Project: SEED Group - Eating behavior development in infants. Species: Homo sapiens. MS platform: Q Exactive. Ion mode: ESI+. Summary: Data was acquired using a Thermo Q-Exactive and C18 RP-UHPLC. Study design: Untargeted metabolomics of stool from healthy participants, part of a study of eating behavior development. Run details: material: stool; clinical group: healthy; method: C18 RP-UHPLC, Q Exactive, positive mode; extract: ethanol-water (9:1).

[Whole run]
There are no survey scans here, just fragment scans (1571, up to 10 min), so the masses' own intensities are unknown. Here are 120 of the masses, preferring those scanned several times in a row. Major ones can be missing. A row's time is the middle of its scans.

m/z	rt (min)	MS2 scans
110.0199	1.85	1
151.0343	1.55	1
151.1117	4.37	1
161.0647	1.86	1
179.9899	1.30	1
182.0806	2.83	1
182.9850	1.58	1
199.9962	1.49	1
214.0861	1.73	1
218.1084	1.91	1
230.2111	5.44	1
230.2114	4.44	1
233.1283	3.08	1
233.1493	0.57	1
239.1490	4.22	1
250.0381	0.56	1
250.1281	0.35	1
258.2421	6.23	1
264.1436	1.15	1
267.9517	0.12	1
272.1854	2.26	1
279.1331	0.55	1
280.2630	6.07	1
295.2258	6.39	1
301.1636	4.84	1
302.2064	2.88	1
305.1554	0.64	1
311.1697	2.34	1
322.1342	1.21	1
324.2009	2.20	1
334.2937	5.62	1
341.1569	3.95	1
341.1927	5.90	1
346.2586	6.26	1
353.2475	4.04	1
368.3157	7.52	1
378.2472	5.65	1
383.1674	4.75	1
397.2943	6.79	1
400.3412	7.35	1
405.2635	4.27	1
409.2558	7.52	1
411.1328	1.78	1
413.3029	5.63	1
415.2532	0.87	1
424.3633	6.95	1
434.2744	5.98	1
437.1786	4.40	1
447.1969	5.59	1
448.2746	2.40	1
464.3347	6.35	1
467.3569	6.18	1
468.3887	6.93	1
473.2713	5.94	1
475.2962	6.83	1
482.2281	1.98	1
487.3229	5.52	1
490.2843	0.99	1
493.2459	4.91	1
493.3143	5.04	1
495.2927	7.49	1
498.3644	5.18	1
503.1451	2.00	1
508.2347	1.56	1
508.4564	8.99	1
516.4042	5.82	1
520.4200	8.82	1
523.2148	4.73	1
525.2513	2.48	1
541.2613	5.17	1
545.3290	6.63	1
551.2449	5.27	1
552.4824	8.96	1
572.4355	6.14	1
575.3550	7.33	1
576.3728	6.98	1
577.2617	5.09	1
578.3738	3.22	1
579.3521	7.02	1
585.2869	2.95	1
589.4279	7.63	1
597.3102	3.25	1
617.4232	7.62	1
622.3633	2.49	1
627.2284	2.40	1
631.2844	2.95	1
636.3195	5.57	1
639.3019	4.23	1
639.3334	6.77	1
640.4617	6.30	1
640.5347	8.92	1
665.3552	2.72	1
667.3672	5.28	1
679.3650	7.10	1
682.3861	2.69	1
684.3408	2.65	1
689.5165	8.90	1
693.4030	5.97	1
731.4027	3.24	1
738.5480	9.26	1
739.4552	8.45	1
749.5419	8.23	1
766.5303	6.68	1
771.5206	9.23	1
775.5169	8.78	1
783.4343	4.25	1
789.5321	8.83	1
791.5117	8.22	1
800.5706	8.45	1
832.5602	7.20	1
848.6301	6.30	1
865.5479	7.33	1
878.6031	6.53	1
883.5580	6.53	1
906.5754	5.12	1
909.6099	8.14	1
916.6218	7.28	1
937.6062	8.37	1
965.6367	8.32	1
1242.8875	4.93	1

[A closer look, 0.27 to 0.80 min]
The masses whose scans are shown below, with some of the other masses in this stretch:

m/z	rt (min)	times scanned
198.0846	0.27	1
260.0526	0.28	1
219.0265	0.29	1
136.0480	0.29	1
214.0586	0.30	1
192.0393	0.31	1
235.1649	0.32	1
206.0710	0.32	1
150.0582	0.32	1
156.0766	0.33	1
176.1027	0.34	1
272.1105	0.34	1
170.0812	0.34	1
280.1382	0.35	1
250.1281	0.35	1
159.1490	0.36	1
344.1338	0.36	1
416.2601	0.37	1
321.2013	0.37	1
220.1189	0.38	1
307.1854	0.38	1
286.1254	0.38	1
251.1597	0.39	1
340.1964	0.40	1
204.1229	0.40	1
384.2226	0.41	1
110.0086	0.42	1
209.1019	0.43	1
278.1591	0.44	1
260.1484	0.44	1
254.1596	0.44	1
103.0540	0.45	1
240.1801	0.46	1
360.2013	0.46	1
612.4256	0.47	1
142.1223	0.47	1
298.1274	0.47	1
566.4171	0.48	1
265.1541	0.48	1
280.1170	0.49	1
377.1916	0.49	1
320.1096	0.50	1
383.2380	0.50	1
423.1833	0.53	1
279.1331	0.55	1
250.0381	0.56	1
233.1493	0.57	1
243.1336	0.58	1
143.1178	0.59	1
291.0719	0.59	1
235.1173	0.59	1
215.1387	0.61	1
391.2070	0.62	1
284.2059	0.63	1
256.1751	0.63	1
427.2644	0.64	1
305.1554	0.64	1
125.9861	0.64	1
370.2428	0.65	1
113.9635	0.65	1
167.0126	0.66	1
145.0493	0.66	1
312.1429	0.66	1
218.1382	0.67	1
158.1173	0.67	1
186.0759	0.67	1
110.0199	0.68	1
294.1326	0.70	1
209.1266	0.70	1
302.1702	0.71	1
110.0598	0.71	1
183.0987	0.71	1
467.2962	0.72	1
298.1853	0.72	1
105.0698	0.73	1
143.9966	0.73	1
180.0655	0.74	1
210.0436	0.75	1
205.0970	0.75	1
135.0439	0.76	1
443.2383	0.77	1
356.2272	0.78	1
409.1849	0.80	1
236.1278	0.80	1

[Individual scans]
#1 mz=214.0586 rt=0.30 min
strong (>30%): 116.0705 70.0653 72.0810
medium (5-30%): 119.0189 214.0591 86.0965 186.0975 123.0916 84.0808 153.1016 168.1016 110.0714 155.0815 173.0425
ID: Ion formula probably C6H13KN3O3+. (p = 0.54). Class: Carboxylic acids and derivatives.
Peak formulas, by exact mass:
  m/z 70.0653 C4H8N+
  m/z 72.0810 C4H10N+
  m/z 84.0808 C5H10N+
  m/z 86.0965 C5H12N+
  m/z 110.0714 C5H8N3+
  m/z 116.0705 C5H10NO2+ (CH3KN2O lost)
  m/z 214.0591 C6H13KN3O3+ (precursor)
Candidates for C6H13N3O3 [M+K]+, with the chance of each:
  Citrulline, NC(=O)NCCCC(N)C(=O)O: 0.35
  not listed: 0.65

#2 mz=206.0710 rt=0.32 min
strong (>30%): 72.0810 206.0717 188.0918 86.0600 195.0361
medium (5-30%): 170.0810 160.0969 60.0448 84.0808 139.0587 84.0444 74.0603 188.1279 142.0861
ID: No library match. No confident formula. Fragments with one fitting formula: 160.0969 C7H14NO3+, 142.0861 C7H12NO2+, 86.0600 C4H8NO+, 84.0808 C5H10N+, 84.0444 C4H6NO+, 74.0603 C3H8NO+, 72.0810 C4H10N+, 60.0448 C2H6NO+.

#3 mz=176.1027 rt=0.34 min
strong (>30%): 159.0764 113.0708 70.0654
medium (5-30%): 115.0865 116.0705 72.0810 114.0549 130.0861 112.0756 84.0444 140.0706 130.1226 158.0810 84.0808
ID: C6H13N3O3, [M+H]+: Citrulline or an isomer (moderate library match). OC(=O)C(N)CCCNC(N)=O. Belongs to Organic acids and derivatives > Carboxylic acids and derivatives.
Peak formulas, by exact mass:
  m/z 70.0654 C4H8N+
  m/z 113.0708 C5H9N2O+ (CH5NO2 lost)
  m/z 114.0549 C5H8NO2+ (CH6N2O lost)
  m/z 115.0865 C5H11N2O+ (CH3NO2 lost)
  m/z 116.0705 C5H10NO2+ (CH4N2O lost)
  m/z 159.0764 C6H11N2O3+ (NH3 lost)

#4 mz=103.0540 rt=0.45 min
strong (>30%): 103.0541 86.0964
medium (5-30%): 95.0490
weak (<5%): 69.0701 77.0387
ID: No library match. No confident formula. Fragments with one fitting formula: 77.0387 C6H5+.

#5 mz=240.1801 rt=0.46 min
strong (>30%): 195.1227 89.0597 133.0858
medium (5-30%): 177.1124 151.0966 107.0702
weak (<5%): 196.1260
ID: Likely 3,6,9,12-Tetraoxatetradecan-1-ol, CCOCCOCCOCCOCCO (C10H22O5, [M+NH4]+). (p = 0.72). Class: Organooxygen compounds.
Peak formulas, by exact mass:
  m/z 89.0597 C4H9O2+
  m/z 107.0702 C4H11O3+ (piece *OCCOCCO)
  m/z 151.0966 C6H15O4+ (piece *OCCOCCOCCO)
  m/z 177.1124 C8H17O4+
  m/z 195.1227 C8H19O5+ (C2H7N lost)
Candidates for C10H22O5 [M+NH4]+, with the chance of each:
  3,6,9,12-Tetraoxatetradecan-1-ol, CCOCCOCCOCCOCCO: 0.72
  not listed: 0.28

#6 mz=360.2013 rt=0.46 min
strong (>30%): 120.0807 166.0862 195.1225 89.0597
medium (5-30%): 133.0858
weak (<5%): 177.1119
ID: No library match. Candidate ion formulas, none certain: C17H30NO7+, score 0.88. Under C17H30NO7+: fragment formulas: 195.1225 C8H19O5+, 177.1119 C8H17O4+, 166.0862 C9H12NO2+, 89.0597 C4H9O2+.

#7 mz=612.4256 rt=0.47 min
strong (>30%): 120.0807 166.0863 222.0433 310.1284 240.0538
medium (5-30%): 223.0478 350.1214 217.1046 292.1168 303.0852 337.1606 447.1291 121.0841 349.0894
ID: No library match. No confident formula. Fragments with one fitting formula: 120.0807 C8H10N+.

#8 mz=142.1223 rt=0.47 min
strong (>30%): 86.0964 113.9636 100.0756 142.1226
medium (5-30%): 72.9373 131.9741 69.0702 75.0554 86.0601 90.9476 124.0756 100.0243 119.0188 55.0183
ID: Ion C8H16NO+, likely [M+H]+ of C8H15NO; structure open. (p = 0.79).
Peak formulas, by exact mass:
  m/z 55.0183 C3H3O+ (C5H13N lost)
  m/z 69.0702 C5H9+ (C3H7NO lost)
  m/z 86.0601 C4H8NO+ (C4H8 lost)
  m/z 86.0964 C5H12N+ (C3H4O lost)
  m/z 100.0756 C5H10NO+ (C3H6 lost)
  m/z 142.1226 C8H16NO+ (precursor)

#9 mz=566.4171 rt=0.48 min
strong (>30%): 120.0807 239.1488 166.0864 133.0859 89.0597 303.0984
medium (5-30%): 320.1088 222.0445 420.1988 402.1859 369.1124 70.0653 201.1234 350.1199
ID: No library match. No confident formula. Fragments with one fitting formula: 120.0807 C8H10N+, 89.0597 C4H9O2+, 70.0653 C4H8N+.

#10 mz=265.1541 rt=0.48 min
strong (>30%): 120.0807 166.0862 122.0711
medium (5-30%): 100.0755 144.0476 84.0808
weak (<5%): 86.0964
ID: Tentatively 2-(5-aminopentanoylamino)-3-phenylpropanoic acid, NCCCCC(=O)NC(Cc1ccccc1)C(=O)O or a related isomer (C14H20N2O3, [M+H]+). (p = 0.51). Class: Carboxylic acids and derivatives.
Peak formulas, by exact mass:
  m/z 84.0808 C5H10N+
  m/z 86.0964 C5H12N+
  m/z 100.0755 C5H10NO+
  m/z 120.0807 C8H10N+
  m/z 166.0862 C9H12NO2+ (C5H9NO lost)
Candidates for C14H20N2O3 [M+H]+, with the chance of each:
  2-(5-aminopentanoylamino)-3-phenylpropanoic acid, NCCCCC(=O)NC(Cc1ccccc1)C(=O)O: 0.24
  2-(4-aminopentanoylamino)-3-phenylpropanoic acid, CC(N)CCC(=O)NC(Cc1ccccc1)C(=O)O: 0.11
  2-[(4-amino-2-methylbutanoyl)amino]-3-phenylpropanoic acid, CC(CCN)C(=O)NC(Cc1ccccc1)C(=O)O: 0.04
  not listed: 0.61

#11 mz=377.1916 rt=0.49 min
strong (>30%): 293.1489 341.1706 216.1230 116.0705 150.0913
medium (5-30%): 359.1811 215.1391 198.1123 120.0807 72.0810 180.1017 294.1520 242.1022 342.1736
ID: Ion C16H29N2O8+, likely [M+H]+ of C16H28N2O8; structure open. (p = 0.90). Class: Carboxylic acids and derivatives.
Peak formulas, by exact mass:
  m/z 72.0810 C4H10N+
  m/z 116.0705 C5H10NO2+
  m/z 120.0807 C8H10N+
  m/z 150.0913 C9H12NO+
  m/z 180.1017 C10H14NO2+
  m/z 198.1123 C10H16NO3+
  m/z 215.1391 C10H19N2O3+
  m/z 216.1230 C10H18NO4+
  m/z 242.1022 C11H16NO5+
  m/z 293.1489 C15H21N2O4+
  m/z 341.1706 C16H25N2O6+ (2 H2O lost)
  m/z 359.1811 C16H27N2O7+ (H2O lost)
Candidates for C16H28N2O8 [M+H]+, with the chance of each:
  CC(C)C(NCC(=O)C(O)C(O)C(O)CO)C(=O)N1CCCC1C(=O)O (in silico): 0.09
  CC(C)C(NCC1(O)OC(CO)C(O)C1O)C(=O)N1CCCC1C(=O)O (in silico): 0.05
  not listed: 0.86

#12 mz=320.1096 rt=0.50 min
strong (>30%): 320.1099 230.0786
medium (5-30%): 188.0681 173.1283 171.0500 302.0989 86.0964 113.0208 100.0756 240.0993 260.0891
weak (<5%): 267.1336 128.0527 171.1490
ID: Tentatively O=C(O)C(Cc1ccccc1)NCC(=O)C(O)C(O)CO (C14H19NO6, [M+Na]+). (p = 0.68). Class: Carboxylic acids and derivatives.
Peak formulas, by exact mass:
  m/z 86.0964 C5H12N+
  m/z 100.0756 C5H10NO+
  m/z 113.0208 C3H6NaO3+
  m/z 188.0681 C9H11NNaO2+
  m/z 230.0786 C11H13NNaO3+ (C3H6O3 lost)
  m/z 240.0993 C13H15NNaO2+ (CH4O4 lost)
  m/z 260.0891 C12H15NNaO4+ (C2H4O2 lost)
  m/z 302.0989 C14H17NNaO5+ (H2O lost)
  m/z 320.1099 C14H19NNaO6+ (precursor)
Candidates for C14H19NO6 [M+Na]+, with the chance of each:
  O=C(O)C(Cc1ccccc1)NCC(=O)C(O)C(O)CO: 0.68
  O=C(O)C(Cc1ccccc1)NC1OC(CO)C(O)C1O: 0.03
  O=C(O)C(Cc1ccccc1)NCC1(O)OCC(O)C1O: 0.03
  not listed: 0.26

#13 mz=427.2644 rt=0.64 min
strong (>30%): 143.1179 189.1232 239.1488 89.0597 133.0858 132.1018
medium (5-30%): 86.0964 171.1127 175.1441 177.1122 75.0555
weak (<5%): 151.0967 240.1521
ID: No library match. Candidate ion formulas, none certain: C18H39N2O9+, score 0.16. Fragments with one fitting formula: 171.1127 C8H15N2O2+, 143.1179 C7H15N2O+, 132.1018 C6H14NO2+, 89.0597 C4H9O2+, 86.0964 C5H12N+, 75.0555 C2H7N2O+.

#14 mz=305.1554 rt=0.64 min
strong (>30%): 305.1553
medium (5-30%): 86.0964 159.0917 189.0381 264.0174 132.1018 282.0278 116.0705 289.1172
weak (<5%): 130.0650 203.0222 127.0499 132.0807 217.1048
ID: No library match. No confident formula. Fragments with one fitting formula: 86.0964 C5H12N+.

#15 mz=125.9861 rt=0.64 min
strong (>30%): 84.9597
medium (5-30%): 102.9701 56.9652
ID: Probably not a sample metabolite as such: calcium adduct ion, CaC3H4NO2+. (p = 0.65)

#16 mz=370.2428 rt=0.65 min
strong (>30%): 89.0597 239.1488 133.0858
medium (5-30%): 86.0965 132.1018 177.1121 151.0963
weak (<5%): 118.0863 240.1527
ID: Ion formula probably C17H32N5O4+. Another ion of the same compound would help confirm this. (p = 0.67).
Peak formulas, by exact mass:
  m/z 86.0965 C5H12N+
  m/z 118.0863 C5H12NO2+
  m/z 132.1018 C6H14NO2+
  m/z 151.0963 C6H15O4+
  m/z 239.1488 C11H19N4O2+

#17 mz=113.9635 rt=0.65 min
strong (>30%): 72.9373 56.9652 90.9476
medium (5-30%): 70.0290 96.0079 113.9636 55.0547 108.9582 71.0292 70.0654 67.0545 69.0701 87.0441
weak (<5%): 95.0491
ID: Probably not a sample metabolite as such: iron adduct ion, FeC2H4NO+. (p = 0.97)

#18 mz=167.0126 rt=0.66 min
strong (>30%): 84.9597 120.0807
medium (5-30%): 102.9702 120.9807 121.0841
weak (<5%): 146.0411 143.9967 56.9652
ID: Probably not a sample metabolite as such: calcium adduct ion, CaC5H7N2O2+. (p = 0.86)

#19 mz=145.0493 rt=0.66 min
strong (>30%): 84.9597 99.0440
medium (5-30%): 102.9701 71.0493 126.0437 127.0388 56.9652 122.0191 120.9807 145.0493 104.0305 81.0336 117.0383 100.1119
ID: Ion formula probably C6H9O4+. Much of the strong signal is not assigned to this ion.

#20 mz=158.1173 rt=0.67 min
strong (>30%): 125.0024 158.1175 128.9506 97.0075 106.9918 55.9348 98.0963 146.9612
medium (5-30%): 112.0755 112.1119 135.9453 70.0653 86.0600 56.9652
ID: Ion C8H16NO2+, likely [M+H]+ of C8H15NO2; structure open. Much of the strong signal is not assigned to this ion.

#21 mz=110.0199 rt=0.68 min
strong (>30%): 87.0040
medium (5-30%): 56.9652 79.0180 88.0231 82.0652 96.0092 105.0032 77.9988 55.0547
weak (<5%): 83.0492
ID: Likely inorganic or metal-containing ion. This scan alone may not settle the call. (p = 0.89)

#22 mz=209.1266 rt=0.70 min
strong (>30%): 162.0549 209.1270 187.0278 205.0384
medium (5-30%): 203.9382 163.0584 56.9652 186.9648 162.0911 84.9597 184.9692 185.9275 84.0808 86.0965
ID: Ion formula probably C9H18N2NaO2+. Another ion of the same compound would help confirm this. Much of the strong signal is not assigned to this ion.

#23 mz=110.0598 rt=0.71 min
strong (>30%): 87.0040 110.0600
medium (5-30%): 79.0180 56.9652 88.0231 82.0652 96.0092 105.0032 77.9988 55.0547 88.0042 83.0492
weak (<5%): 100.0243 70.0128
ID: Ion formula probably C6H8NO+. This scan alone may not settle the call. Much of the strong signal is not assigned to this ion.

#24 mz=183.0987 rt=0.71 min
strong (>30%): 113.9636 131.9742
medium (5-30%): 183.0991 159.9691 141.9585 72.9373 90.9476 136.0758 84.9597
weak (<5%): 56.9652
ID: Likely inorganic or metal-containing ion. (p = 0.80)

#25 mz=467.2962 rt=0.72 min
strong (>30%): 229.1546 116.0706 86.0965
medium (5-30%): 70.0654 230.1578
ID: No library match. No confident formula. Fragments with one fitting formula: 116.0706 C5H10NO2+, 86.0965 C5H12N+, 70.0654 C4H8N+.

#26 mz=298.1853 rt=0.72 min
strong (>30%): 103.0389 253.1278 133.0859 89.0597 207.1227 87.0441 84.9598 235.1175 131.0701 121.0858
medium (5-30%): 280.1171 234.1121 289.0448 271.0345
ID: Ion C12H28NO7+, likely [M+NH4]+ of C12H24O7; structure open. (p = 0.80).
Peak formulas, by exact mass:
  m/z 87.0441 C4H7O2+
  m/z 89.0597 C4H9O2+
  m/z 103.0389 C4H7O3+
  m/z 121.0858 C5H13O3+
  m/z 131.0701 C6H11O3+
  m/z 207.1227 C9H19O5+ (C3H9NO2 lost)
  m/z 235.1175 C10H19O6+
  m/z 253.1278 C10H21O7+ (C2H7N lost)

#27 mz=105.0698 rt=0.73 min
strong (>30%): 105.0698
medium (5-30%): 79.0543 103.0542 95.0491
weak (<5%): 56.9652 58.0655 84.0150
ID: Ion formula C8H9+; adduct and structure open.

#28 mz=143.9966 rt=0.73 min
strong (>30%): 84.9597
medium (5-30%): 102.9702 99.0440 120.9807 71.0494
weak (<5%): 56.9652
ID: Likely inorganic or metal-containing ion. This scan alone may not settle the call. (p = 0.78)

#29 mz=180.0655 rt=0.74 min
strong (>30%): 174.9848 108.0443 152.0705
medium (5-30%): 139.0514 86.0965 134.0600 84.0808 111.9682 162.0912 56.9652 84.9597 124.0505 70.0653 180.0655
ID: Ion formula probably C9H10NO3+. Much of the strong signal is not assigned to this ion.

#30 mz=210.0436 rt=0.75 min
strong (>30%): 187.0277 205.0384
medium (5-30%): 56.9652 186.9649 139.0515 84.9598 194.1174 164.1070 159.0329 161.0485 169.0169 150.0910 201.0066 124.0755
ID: Probably not a sample metabolite as such: calcium adduct ion, CaC8H12NO3+. (p = 0.62)

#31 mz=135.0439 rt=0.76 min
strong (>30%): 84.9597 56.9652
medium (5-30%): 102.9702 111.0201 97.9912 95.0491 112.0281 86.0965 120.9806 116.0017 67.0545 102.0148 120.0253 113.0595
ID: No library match. No confident formula. Fragments with one fitting formula: 95.0491 C6H7O+, 67.0545 C5H7+.

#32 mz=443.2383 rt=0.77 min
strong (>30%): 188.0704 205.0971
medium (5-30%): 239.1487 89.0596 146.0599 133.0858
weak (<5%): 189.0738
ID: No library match. Candidate ion formulas, none certain: C21H35N2O8+, score 0.55. If right, neutral C21H34N2O8, [M+H]+. Under C21H35N2O8+: fragments: 239.1487 C10H23O6+, 205.0971 C11H13N2O2+, 188.0704 C11H10NO2+, 146.0599 C9H8NO+, 89.0596 C4H9O2+.

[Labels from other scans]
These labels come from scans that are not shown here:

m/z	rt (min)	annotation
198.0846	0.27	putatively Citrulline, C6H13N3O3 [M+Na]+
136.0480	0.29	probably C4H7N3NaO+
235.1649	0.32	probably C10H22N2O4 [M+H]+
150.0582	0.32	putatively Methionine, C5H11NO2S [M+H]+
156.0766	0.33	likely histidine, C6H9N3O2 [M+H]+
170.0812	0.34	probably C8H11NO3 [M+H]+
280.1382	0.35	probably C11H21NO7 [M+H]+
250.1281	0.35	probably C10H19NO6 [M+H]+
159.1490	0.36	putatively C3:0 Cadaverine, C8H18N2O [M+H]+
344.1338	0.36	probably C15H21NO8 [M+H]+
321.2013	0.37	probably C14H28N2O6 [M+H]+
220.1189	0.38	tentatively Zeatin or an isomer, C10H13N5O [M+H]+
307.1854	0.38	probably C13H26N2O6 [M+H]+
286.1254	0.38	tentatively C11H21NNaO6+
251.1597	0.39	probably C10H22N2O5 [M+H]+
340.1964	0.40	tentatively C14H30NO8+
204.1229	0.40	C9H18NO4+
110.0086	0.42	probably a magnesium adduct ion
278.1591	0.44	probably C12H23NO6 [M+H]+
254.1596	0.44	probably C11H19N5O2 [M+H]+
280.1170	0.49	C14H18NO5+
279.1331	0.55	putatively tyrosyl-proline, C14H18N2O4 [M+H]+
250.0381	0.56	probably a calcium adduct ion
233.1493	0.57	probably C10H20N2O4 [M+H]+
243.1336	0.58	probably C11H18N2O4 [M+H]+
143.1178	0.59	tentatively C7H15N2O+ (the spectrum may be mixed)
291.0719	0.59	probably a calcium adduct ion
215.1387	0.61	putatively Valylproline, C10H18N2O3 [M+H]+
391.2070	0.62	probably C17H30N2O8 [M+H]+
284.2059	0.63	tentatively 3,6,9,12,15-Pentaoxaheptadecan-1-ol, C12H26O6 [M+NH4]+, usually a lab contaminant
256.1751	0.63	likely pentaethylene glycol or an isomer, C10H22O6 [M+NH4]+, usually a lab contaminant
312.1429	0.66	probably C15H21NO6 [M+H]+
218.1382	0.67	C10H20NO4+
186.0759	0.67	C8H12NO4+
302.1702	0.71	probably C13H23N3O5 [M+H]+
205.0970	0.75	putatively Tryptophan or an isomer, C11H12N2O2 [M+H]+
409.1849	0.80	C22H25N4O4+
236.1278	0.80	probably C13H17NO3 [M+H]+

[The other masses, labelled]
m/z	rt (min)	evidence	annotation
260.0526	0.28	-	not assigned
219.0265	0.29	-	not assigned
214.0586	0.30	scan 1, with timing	probably [M+K]+ of the molecule that gives 198.0846 (putatively Citrulline)
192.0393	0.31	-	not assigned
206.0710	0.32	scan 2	not assigned
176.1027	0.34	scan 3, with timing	probably [M+H]+ of the molecule that gives 198.0846 (putatively Citrulline)
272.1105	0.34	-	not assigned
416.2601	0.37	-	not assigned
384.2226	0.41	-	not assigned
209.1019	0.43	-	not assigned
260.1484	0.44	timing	probably [M+H-H2O]+ of the molecule that gives 278.1591 (C12H23NO6)
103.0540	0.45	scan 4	not assigned
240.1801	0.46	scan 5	likely 3,6,9,12-Tetraoxatetradecan-1-ol, C10H22O5 [M+NH4]+, usually a lab contaminant
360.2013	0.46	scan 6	not assigned
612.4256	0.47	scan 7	not assigned
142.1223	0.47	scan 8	probably C8H15NO [M+H]+
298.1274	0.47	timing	probably [M+H]+ of the molecule that gives 320.1096 (tentatively O=C(O)C(Cc1ccccc1)NCC(=O)C(O)C(O)CO)
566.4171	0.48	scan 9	not assigned
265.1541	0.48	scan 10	tentatively 2-(5-aminopentanoylamino)-3-phenylpropanoic acid or an isomer, C14H20N2O3 [M+H]+
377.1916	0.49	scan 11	probably C16H28N2O8 [M+H]+
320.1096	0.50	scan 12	tentatively O=C(O)C(Cc1ccccc1)NCC(=O)C(O)C(O)CO, C14H19NO6 [M+Na]+
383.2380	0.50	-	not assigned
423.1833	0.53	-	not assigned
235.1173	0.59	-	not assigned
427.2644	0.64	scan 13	not assigned
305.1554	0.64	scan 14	not assigned
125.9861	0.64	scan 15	probably a calcium adduct ion
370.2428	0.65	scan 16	tentatively C17H32N5O4+
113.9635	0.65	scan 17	probably an iron adduct ion
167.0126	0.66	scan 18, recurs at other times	probably a calcium adduct ion (perhaps background, or a peak's tail)
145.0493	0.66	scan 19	tentatively C6H9O4+ (the spectrum may be mixed)
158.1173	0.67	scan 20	probably C8H15NO2 [M+H]+ (the spectrum may be mixed)
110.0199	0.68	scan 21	probably an inorganic or metal-containing ion
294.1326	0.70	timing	probably [M+H-H2O]+ of the molecule that gives 312.1429 (C15H21NO6)
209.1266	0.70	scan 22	tentatively C9H18N2NaO2+ (the spectrum may be mixed)
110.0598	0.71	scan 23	tentatively C6H8NO+ (the spectrum may be mixed)
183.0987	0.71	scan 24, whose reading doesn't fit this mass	not assigned
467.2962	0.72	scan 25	not assigned
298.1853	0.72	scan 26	probably C12H24O7 [M+NH4]+
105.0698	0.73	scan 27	probably C8H9+
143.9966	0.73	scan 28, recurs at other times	probably an inorganic or metal-containing ion (perhaps background, or a peak's tail)
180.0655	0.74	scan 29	tentatively C9H10NO3+ (the spectrum may be mixed)
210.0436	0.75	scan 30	probably a calcium adduct ion
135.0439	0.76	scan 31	not assigned
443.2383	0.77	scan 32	not assigned
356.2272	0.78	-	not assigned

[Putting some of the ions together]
- At 0.27 min, 3 masses probably come from one molecule, putatively Citrulline (C6H13N3O3): 198.0846 [M+Na]+, 176.1027 [M+H]+ and 214.0586 [M+K]+.
- At 0.44 min, 2 masses probably come from one molecule, C12H23NO6: 278.1591 [M+H]+ and 260.1484 [M+H-H2O]+.
- At 0.50 min, 2 masses probably come from one molecule, tentatively O=C(O)C(Cc1ccccc1)NCC(=O)C(O)C(O)CO (C14H19NO6): 320.1096 [M+Na]+ and 298.1274 [M+H]+.
- At 0.66 min, 2 masses probably come from one molecule, C15H21NO6: 312.1429 [M+H]+ and 294.1326 [M+H-H2O]+.